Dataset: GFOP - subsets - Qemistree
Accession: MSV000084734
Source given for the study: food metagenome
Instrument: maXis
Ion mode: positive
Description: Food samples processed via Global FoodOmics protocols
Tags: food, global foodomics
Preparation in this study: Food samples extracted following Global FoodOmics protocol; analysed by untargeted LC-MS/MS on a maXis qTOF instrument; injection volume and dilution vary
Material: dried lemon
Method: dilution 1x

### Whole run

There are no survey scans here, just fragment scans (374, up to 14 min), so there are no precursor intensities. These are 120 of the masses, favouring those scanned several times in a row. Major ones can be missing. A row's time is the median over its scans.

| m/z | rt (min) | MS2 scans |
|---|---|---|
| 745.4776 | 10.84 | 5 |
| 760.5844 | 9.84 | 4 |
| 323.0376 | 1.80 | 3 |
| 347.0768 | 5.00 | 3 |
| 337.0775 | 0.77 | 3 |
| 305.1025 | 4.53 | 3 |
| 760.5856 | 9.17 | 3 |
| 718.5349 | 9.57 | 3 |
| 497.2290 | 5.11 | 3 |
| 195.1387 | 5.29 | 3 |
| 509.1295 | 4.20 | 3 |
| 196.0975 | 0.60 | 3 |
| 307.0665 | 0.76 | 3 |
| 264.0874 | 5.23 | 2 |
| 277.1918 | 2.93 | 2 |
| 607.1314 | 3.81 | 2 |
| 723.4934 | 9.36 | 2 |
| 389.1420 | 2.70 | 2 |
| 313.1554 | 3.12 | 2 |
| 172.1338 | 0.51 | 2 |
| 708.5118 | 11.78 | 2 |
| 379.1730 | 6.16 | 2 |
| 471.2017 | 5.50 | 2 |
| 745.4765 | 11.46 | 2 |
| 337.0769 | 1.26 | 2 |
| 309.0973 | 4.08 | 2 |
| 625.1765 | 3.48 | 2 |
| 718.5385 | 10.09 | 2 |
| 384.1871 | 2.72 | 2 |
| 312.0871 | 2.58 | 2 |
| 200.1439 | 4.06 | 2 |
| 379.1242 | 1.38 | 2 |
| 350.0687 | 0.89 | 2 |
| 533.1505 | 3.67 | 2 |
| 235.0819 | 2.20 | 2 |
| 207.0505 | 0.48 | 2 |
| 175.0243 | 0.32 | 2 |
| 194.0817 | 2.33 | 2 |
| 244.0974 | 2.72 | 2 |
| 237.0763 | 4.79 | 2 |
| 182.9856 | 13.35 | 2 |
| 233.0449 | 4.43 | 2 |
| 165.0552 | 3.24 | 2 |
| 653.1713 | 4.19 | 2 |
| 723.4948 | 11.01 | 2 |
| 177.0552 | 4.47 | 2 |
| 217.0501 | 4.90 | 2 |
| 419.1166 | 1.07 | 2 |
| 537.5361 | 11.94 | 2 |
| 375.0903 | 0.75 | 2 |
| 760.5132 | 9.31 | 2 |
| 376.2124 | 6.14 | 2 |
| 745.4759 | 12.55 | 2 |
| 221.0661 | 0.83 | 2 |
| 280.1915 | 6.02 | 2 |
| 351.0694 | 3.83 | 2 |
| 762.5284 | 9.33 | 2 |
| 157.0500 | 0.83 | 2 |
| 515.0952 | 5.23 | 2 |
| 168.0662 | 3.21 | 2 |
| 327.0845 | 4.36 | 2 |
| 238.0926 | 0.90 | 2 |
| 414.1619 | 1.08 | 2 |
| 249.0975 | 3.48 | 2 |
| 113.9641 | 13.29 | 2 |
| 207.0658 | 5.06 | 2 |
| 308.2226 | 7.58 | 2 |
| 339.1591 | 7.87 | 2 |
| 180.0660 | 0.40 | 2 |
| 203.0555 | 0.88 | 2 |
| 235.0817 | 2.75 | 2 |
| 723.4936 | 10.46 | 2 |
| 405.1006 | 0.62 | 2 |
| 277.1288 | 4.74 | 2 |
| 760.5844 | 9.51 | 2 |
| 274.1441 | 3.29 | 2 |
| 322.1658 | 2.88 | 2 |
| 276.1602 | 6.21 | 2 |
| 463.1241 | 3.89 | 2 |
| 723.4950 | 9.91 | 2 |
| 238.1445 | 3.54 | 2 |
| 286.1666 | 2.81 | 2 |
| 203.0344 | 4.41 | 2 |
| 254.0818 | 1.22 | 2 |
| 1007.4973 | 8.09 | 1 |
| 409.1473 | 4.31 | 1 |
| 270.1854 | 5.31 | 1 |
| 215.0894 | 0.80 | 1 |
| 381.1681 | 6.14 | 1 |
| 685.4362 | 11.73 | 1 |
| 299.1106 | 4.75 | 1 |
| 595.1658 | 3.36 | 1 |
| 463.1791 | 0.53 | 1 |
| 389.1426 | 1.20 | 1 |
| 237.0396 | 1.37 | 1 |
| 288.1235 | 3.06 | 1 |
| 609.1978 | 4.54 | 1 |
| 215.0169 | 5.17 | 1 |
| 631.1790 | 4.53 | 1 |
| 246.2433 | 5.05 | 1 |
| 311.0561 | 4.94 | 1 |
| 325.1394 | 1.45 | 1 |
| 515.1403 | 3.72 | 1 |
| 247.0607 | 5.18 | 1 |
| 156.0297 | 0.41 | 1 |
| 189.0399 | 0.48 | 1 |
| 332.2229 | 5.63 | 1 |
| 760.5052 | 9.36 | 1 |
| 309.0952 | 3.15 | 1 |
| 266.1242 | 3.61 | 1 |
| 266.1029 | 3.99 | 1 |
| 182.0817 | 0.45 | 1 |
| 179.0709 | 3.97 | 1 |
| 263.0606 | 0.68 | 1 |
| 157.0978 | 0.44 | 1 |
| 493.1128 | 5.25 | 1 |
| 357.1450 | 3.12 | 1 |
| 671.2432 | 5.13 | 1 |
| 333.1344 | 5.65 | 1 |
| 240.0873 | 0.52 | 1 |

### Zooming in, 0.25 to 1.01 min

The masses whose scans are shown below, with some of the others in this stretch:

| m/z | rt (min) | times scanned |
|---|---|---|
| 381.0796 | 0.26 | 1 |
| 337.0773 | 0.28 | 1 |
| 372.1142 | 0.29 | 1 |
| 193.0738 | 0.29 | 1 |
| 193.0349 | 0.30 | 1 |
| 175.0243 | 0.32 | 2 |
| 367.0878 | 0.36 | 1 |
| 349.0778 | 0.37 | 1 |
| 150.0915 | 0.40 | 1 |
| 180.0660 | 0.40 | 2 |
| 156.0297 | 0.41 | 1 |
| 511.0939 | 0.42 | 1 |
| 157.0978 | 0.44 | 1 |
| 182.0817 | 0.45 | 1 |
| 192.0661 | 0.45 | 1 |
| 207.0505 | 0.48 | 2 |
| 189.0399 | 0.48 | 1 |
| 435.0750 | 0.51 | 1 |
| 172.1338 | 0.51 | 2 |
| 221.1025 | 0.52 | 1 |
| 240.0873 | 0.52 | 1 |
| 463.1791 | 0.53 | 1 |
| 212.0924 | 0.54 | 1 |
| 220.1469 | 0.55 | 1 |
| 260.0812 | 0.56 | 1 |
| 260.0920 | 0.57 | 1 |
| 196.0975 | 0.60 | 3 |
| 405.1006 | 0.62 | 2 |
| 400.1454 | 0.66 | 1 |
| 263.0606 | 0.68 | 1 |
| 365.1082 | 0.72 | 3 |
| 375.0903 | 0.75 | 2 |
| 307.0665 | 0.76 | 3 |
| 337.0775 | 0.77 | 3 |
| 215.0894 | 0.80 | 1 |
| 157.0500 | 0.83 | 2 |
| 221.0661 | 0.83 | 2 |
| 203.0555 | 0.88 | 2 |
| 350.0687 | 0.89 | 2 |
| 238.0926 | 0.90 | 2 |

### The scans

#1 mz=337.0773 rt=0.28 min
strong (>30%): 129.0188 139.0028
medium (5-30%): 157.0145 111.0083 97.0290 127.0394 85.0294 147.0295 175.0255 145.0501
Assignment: Ion formula C12H17O11+; adduct and structure open.

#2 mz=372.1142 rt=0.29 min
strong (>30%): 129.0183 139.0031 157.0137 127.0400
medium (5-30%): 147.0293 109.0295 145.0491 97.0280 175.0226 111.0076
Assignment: Ion C12H22NO12+, likely [M+NH4]+ of C12H18O12; structure open.
Structure candidates for C12H18O12 [M+NH4]+, most likely first: O=CC(O)C(O)C(O)C(O)COC(=O)CC(O)(CC(=O)O)C(=O)O: 0.08 | O=C(O)CC(O)(CC(=O)OCC1OC(O)C(O)C(O)C1O)C(=O)O (in silico): 0.03 | none of these: 0.89

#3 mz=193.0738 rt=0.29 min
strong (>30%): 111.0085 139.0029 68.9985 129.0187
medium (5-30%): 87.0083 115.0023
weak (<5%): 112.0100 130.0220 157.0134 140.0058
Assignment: No formula scored well. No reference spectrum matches.

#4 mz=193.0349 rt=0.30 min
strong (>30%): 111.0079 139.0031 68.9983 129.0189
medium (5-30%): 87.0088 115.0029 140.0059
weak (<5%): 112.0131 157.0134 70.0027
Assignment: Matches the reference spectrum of Citric acid. Formula C6H8O7, ion [M+H]+, structure O=C(O)CC(O)(CC(=O)O)C(=O)O.

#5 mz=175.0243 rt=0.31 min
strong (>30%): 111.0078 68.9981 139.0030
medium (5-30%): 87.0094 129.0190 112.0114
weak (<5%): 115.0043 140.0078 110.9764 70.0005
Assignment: Comes out with scan 4, and the two masses fit one molecule, C6H8O7, as [M+H]+ there and [M+H-H2O]+ here. That would make the ion C6H7O6+.

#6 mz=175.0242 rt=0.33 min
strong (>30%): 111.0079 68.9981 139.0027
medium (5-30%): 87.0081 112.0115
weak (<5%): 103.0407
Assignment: Elutes with scan 4, and the two masses fit one molecule, C6H8O7, as [M+H]+ there and [M+H-H2O]+ here. So this ion is probably C6H7O6+.

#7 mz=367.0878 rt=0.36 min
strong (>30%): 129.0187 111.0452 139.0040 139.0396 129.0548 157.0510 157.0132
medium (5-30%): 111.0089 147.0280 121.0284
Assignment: Ion formula probably C13H19O12+.

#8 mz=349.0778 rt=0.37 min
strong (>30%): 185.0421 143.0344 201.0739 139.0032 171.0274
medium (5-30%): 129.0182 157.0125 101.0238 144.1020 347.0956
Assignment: Ion formula probably C13H17O11+. Another ion of the same compound would help confirm this.

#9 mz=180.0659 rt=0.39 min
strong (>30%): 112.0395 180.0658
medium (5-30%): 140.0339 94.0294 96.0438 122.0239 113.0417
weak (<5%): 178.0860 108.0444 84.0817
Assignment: Ion C9H10NO3+, likely [M+H]+ of C9H9NO3; structure open.

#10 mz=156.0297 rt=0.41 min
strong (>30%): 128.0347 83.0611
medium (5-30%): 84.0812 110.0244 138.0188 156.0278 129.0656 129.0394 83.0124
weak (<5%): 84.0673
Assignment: Neutral losses: H2O to 138.0188, CO to 128.0347, CH2O2 to 110.0244. Ion C6H6NO4+, likely [M+H]+ of C6H5NO4; structure open.
Structure candidates for C6H5NO4 [M+H]+, most likely first: Citrazinic acid, O=C(O)c1cc(O)[nH]c(=O)c1: 0.17 | 3-hydroxy-4-oxo-1H-pyridine-2-carboxylic acid, O=C(O)c1nccc(O)c1O: 0.14 | none of these: 0.69

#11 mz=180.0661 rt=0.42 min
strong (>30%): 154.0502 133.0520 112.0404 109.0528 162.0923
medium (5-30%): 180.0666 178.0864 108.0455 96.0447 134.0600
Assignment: Ion C9H10NO3+, likely [M+H]+ of C9H9NO3; structure open.

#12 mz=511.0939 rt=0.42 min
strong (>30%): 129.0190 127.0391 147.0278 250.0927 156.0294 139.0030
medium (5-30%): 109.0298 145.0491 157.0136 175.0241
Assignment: Small ions: 129.0190 C5H5O4+. No formula scored well. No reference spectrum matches.

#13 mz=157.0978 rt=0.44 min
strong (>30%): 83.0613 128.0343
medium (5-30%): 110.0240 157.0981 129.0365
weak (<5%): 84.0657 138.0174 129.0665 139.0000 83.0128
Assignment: Ion C7H13N2O2+, likely [M+H]+ of C7H12N2O2; structure open.

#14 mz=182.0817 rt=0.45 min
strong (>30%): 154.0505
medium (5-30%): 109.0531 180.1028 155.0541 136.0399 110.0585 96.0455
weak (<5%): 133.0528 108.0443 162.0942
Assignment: Ion C9H12NO3+, likely [M+H]+ of C9H11NO3; structure open.

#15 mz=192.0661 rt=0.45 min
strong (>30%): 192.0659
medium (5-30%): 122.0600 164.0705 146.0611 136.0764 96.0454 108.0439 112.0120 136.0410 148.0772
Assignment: Ion C10H10NO3+, likely [M+H]+ of C10H9NO3; structure open.

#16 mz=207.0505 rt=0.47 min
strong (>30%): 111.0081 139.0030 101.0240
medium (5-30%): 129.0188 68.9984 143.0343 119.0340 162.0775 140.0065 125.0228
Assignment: Ion C7H11O7+, likely [M+H]+ of C7H10O7; structure open. Class: Carboxylic acids and derivatives.
Structure candidates for C7H10O7 [M+H]+, most likely first: 2-hydroxy-2-(2-methoxy-2-oxoethyl)butanedioic acid, COC(=O)CC(O)(CC(=O)O)C(=O)O: 0.37 | 3-Hydroxy-3-(methoxycarbonyl)pentanedioic acid, COC(=O)C(O)(CC(=O)O)CC(=O)O: 0.06 | none of these: 0.57

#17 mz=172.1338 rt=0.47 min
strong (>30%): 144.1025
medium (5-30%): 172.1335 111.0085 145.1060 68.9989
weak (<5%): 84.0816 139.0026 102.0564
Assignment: Neutral losses: C2H4 to 144.1025. Small ions: 144.1025 C7H14NO2+. Tentative formulas, best first: C9H18NO2+, score 0.63. If right, neutral C9H17NO2, [M+H]+. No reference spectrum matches.

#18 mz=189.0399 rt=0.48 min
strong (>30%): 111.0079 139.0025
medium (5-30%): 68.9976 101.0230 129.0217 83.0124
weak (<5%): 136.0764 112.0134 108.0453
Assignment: Elutes with scan 16, and the two masses fit one molecule, C7H10O7, as [M+H]+ there and [M+H-H2O]+ here. The ion is then C7H9O6+.
Structure candidates for C7H8O6 [M+H]+, most likely first: 2-(methoxycarbonylmethyl)but-2-enedioic acid, COC(=O)CC(=CC(=O)O)C(=O)O: 0.10 | 3-(methoxycarbonyl)pent-2-enedioic acid, COC(=O)C(=CC(=O)O)CC(=O)O: 0.06 | none of these: 0.84

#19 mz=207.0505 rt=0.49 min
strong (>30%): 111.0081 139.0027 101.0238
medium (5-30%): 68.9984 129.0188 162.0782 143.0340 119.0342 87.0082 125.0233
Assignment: Ion C7H11O7+, likely [M+H]+ of C7H10O7; structure open. Class: Carboxylic acids and derivatives.
Structure candidates for C7H10O7 [M+H]+, most likely first: 2-hydroxy-2-(2-methoxy-2-oxoethyl)butanedioic acid, COC(=O)CC(O)(CC(=O)O)C(=O)O: 0.37 | 3-Hydroxy-3-(methoxycarbonyl)pentanedioic acid, COC(=O)C(O)(CC(=O)O)CC(=O)O: 0.06 | none of these: 0.57

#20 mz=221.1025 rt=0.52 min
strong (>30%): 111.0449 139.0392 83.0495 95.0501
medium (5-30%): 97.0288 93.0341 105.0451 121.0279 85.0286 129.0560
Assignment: Ion C9H17O6+, likely [M+H]+ of C9H16O6; structure open.

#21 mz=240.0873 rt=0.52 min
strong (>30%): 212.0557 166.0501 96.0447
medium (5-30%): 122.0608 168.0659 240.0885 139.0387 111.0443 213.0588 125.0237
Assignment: Neutral losses: C2H4 to 212.0557. Ion C11H14NO5+, likely [M+H]+ of C11H13NO5; structure open.

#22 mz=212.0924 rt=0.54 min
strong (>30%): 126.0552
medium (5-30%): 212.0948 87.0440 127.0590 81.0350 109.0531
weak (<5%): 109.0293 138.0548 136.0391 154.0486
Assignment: Ion C10H14NO4+, likely [M+H]+ of C10H13NO4; structure open.

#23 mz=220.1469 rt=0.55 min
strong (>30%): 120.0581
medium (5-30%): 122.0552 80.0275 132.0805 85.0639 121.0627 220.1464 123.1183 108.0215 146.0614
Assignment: Ion formula probably C11H23ClNO+. The call may need more than this one scan.
Structure candidates for C11H22ClNO [M+H]+, most likely first: CC1(C)CC(O)CC(C)(C)N1CCCl (in silico): 0.11 | none of these: 0.89

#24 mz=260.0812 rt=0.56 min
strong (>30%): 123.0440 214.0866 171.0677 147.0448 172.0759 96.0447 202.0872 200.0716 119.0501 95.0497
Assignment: Small ions: 96.0447 C5H6NO+, 95.0497 C6H7O+. No formula scored well. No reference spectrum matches.

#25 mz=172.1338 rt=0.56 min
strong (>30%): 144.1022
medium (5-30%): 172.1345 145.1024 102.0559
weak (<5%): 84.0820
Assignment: Ion formula C9H18NO2+; adduct and structure open.
Structure candidates for C9H18NO2 [M]+, most likely first: ethyl 1,1-dimethylpyrrolidin-1-ium-2-carboxylate, CCOC(=O)C1CCC[N+]1(C)C: 0.20 | ethyl 2-(1-methylpyrrolidin-1-ium-1-yl)acetate, CCOC(=O)C[N+]1(C)CCCC1: 0.07 | none of these: 0.73

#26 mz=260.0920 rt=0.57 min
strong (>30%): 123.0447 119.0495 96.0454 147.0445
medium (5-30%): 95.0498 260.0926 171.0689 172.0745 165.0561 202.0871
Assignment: Ion C14H14NO4+, likely [M+H]+ of C14H13NO4; structure open.
Structure candidates for C14H13NO4 [M+H]+, most likely first: O=C([O-])C(Cc1ccc(O)cc1)[n+]1cccc(O)c1 (in silico): 0.10 | O=Cc1cccn1C(Cc1ccc(O)cc1)C(=O)O (in silico): 0.05 | none of these: 0.85

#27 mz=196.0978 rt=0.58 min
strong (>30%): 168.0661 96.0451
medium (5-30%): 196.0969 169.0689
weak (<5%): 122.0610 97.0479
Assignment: Ion formula C10H14NO3+; adduct and structure open.

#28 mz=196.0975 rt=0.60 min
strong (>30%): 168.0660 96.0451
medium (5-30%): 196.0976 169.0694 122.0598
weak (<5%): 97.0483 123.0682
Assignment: Ion formula C10H14NO3+; adduct and structure open.

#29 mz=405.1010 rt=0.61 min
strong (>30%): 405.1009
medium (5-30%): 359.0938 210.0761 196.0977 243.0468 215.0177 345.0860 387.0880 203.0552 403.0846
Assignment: Neutral losses: C6H10O5 to 243.0468. No formula scored well. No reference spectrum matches.

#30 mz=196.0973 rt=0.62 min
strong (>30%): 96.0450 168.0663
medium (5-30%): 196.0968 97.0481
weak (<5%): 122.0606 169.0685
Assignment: Ion formula C10H14NO3+; adduct and structure open.

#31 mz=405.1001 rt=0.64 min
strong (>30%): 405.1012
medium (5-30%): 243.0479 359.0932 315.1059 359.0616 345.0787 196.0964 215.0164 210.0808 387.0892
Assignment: Best formula C14H16F2N8O2 as [M+K]+; not identified further.

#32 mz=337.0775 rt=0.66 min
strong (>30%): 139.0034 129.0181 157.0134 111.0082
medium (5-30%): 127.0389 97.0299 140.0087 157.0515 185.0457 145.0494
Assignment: Ion formula C12H17O11+; adduct and structure open.

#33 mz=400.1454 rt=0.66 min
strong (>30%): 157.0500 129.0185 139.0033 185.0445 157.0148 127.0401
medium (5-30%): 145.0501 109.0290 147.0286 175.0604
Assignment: Small ions: 127.0401 C6H7O3+, 109.0290 C6H5O2+. No formula scored well. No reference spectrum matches.

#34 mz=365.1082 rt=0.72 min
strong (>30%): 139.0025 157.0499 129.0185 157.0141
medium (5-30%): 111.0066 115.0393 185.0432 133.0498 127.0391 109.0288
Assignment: Neutral losses: C6H12O6 to 185.0432. Ion formula probably C14H21O11+.

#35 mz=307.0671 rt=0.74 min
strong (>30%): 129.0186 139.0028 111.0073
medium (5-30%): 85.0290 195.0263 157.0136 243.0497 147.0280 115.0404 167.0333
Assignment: Small ions: 111.0073 C5H3O3+, 85.0290 C4H5O2+. No formula scored well. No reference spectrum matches.

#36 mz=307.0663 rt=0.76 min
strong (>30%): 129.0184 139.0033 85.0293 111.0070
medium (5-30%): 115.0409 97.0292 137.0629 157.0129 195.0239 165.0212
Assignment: Ion formula C11H15O10+; adduct and structure open.

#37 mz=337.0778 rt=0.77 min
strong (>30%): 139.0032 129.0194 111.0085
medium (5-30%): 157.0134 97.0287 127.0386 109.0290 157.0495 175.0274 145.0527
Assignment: Ion formula C12H17O11+; adduct and structure open.

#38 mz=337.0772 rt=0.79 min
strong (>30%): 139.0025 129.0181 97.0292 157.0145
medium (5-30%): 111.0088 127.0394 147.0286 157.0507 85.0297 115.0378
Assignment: Ion formula C12H17O11+; adduct and structure open.

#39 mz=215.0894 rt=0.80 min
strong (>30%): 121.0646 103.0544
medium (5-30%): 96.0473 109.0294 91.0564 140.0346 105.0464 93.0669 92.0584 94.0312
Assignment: Small ions: 140.0346 C6H6NO3+, 103.0544 C8H7+. Tentative formulas, best first: C8H16NaO5+, score 0.09. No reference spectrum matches.

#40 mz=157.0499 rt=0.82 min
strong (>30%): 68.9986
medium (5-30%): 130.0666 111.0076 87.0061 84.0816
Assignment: Neutral losses: C2H6O to 111.0076. Ion formula probably C7H9O4+.

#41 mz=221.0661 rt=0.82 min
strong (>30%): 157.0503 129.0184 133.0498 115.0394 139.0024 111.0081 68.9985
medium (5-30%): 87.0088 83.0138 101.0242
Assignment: Ion C8H13O7+, likely [M+H]+ of C8H12O7; structure open. Class: Carboxylic acids and derivatives.
Structure candidates for C8H12O7 [M+H]+, most likely first: 2-(2-ethoxy-2-oxoethyl)-2-hydroxybutanedioic acid, CCOC(=O)CC(O)(CC(=O)O)C(=O)O: 0.12 | none of these: 0.88

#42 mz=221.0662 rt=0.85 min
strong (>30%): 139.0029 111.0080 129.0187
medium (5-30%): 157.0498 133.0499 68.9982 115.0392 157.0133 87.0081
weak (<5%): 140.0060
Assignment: Ion C8H13O7+, likely [M+H]+ of C8H12O7; structure open. Class: Carboxylic acids and derivatives.
Structure candidates for C8H12O7 [M+H]+, most likely first: 2-(2-ethoxy-2-oxoethyl)-2-hydroxybutanedioic acid, CCOC(=O)CC(O)(CC(=O)O)C(=O)O: 0.40 | Citronensauredimethylester, COC(=O)CC(O)(CC(=O)OC)C(=O)O: 0.04 | 3-ethoxycarbonyl-3-hydroxypentanedioic acid, CCOC(=O)C(O)(CC(=O)O)CC(=O)O: 0.03 | none of these: 0.53

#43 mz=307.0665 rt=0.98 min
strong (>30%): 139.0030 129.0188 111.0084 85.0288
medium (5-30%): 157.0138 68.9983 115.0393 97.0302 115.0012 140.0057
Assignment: Ion formula C11H15O10+; adduct and structure open.

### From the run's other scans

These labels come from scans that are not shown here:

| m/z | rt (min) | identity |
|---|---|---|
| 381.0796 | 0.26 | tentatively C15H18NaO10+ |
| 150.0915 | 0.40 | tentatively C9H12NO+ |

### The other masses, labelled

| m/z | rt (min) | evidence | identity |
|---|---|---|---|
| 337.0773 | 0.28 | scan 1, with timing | probably [M+H-H2O]+ of the molecule that gives 372.1142 (C12H18O12) |
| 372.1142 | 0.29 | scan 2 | probably C12H18O12 [M+NH4]+ |
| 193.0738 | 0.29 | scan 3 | unlabelled |
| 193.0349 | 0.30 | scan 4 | putatively Citric acid, C6H8O7 [M+H]+ |
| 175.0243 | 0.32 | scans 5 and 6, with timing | probably [M+H-H2O]+ of the molecule that gives 193.0349 (putatively Citric acid) |
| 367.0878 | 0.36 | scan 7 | tentatively C13H19O12+ |
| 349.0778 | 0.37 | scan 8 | tentatively C13H17O11+ |
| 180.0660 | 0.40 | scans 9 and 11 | probably C9H9NO3 [M+H]+ |
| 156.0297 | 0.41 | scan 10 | probably C6H5NO4 [M+H]+ |
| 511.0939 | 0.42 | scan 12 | unlabelled |
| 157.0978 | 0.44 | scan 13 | probably C7H12N2O2 [M+H]+ |
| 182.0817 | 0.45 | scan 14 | probably C9H11NO3 [M+H]+ |
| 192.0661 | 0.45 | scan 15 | probably C10H9NO3 [M+H]+ |
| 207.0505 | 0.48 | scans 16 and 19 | probably C7H10O7 [M+H]+ |
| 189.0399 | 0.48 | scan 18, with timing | probably [M+H-H2O]+ of the molecule that gives 207.0505 (C7H10O7) |
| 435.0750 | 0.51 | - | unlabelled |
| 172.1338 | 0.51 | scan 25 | C9H18NO2+ |
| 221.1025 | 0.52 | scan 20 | probably C9H16O6 [M+H]+ |
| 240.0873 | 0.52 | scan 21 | probably C11H13NO5 [M+H]+ |
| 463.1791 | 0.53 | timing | probably [2M+Na]+ of the molecule that gives 221.1025 (C9H16O6) |
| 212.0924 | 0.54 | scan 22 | probably C10H13NO4 [M+H]+ |
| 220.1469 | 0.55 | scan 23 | tentatively C11H23ClNO+ |
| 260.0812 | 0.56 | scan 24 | unlabelled |
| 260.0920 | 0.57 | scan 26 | probably C14H13NO4 [M+H]+ |
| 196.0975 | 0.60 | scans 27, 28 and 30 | C10H14NO3+ |
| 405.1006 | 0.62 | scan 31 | probably C14H16F2N8O2 [M+K]+ |
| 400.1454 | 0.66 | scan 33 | unlabelled |
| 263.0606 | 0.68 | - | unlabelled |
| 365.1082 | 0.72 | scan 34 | tentatively C14H21O11+ |
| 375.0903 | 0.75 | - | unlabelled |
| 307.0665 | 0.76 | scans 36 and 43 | C11H15O10+ |
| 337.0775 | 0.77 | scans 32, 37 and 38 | C12H17O11+ |
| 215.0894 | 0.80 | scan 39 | unlabelled |
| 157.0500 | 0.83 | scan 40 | tentatively C7H9O4+ |
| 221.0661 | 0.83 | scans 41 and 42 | probably C8H12O7 [M+H]+ |
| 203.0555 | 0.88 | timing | probably [M+H-H2O]+ of the molecule that gives 221.0661 (C8H12O7) |
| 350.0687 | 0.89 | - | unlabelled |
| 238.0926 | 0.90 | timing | probably [M+NH4]+ of the molecule that gives 221.0661 (C8H12O7) |

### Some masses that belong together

- At 0.29 min, 2 masses probably come from one molecule, C12H18O12: 372.1142 [M+NH4]+ and 337.0773 [M+H-H2O]+.
- At 0.30 min, 2 masses probably come from one molecule, putatively Citric acid (C6H8O7): 193.0349 [M+H]+ and 175.0243 [M+H-H2O]+.
- At 0.48 min, 2 masses probably come from one molecule, C7H10O7: 207.0505 [M+H]+ and 189.0399 [M+H-H2O]+.
- At 0.52 min, 2 masses probably come from one molecule, C9H16O6: 221.1025 [M+H]+ and 463.1791 [2M+Na]+.
- At 0.83 min, 3 masses probably come from one molecule, C8H12O7: 221.0661 [M+H]+, 238.0926 [M+NH4]+ and 203.0555 [M+H-H2O]+.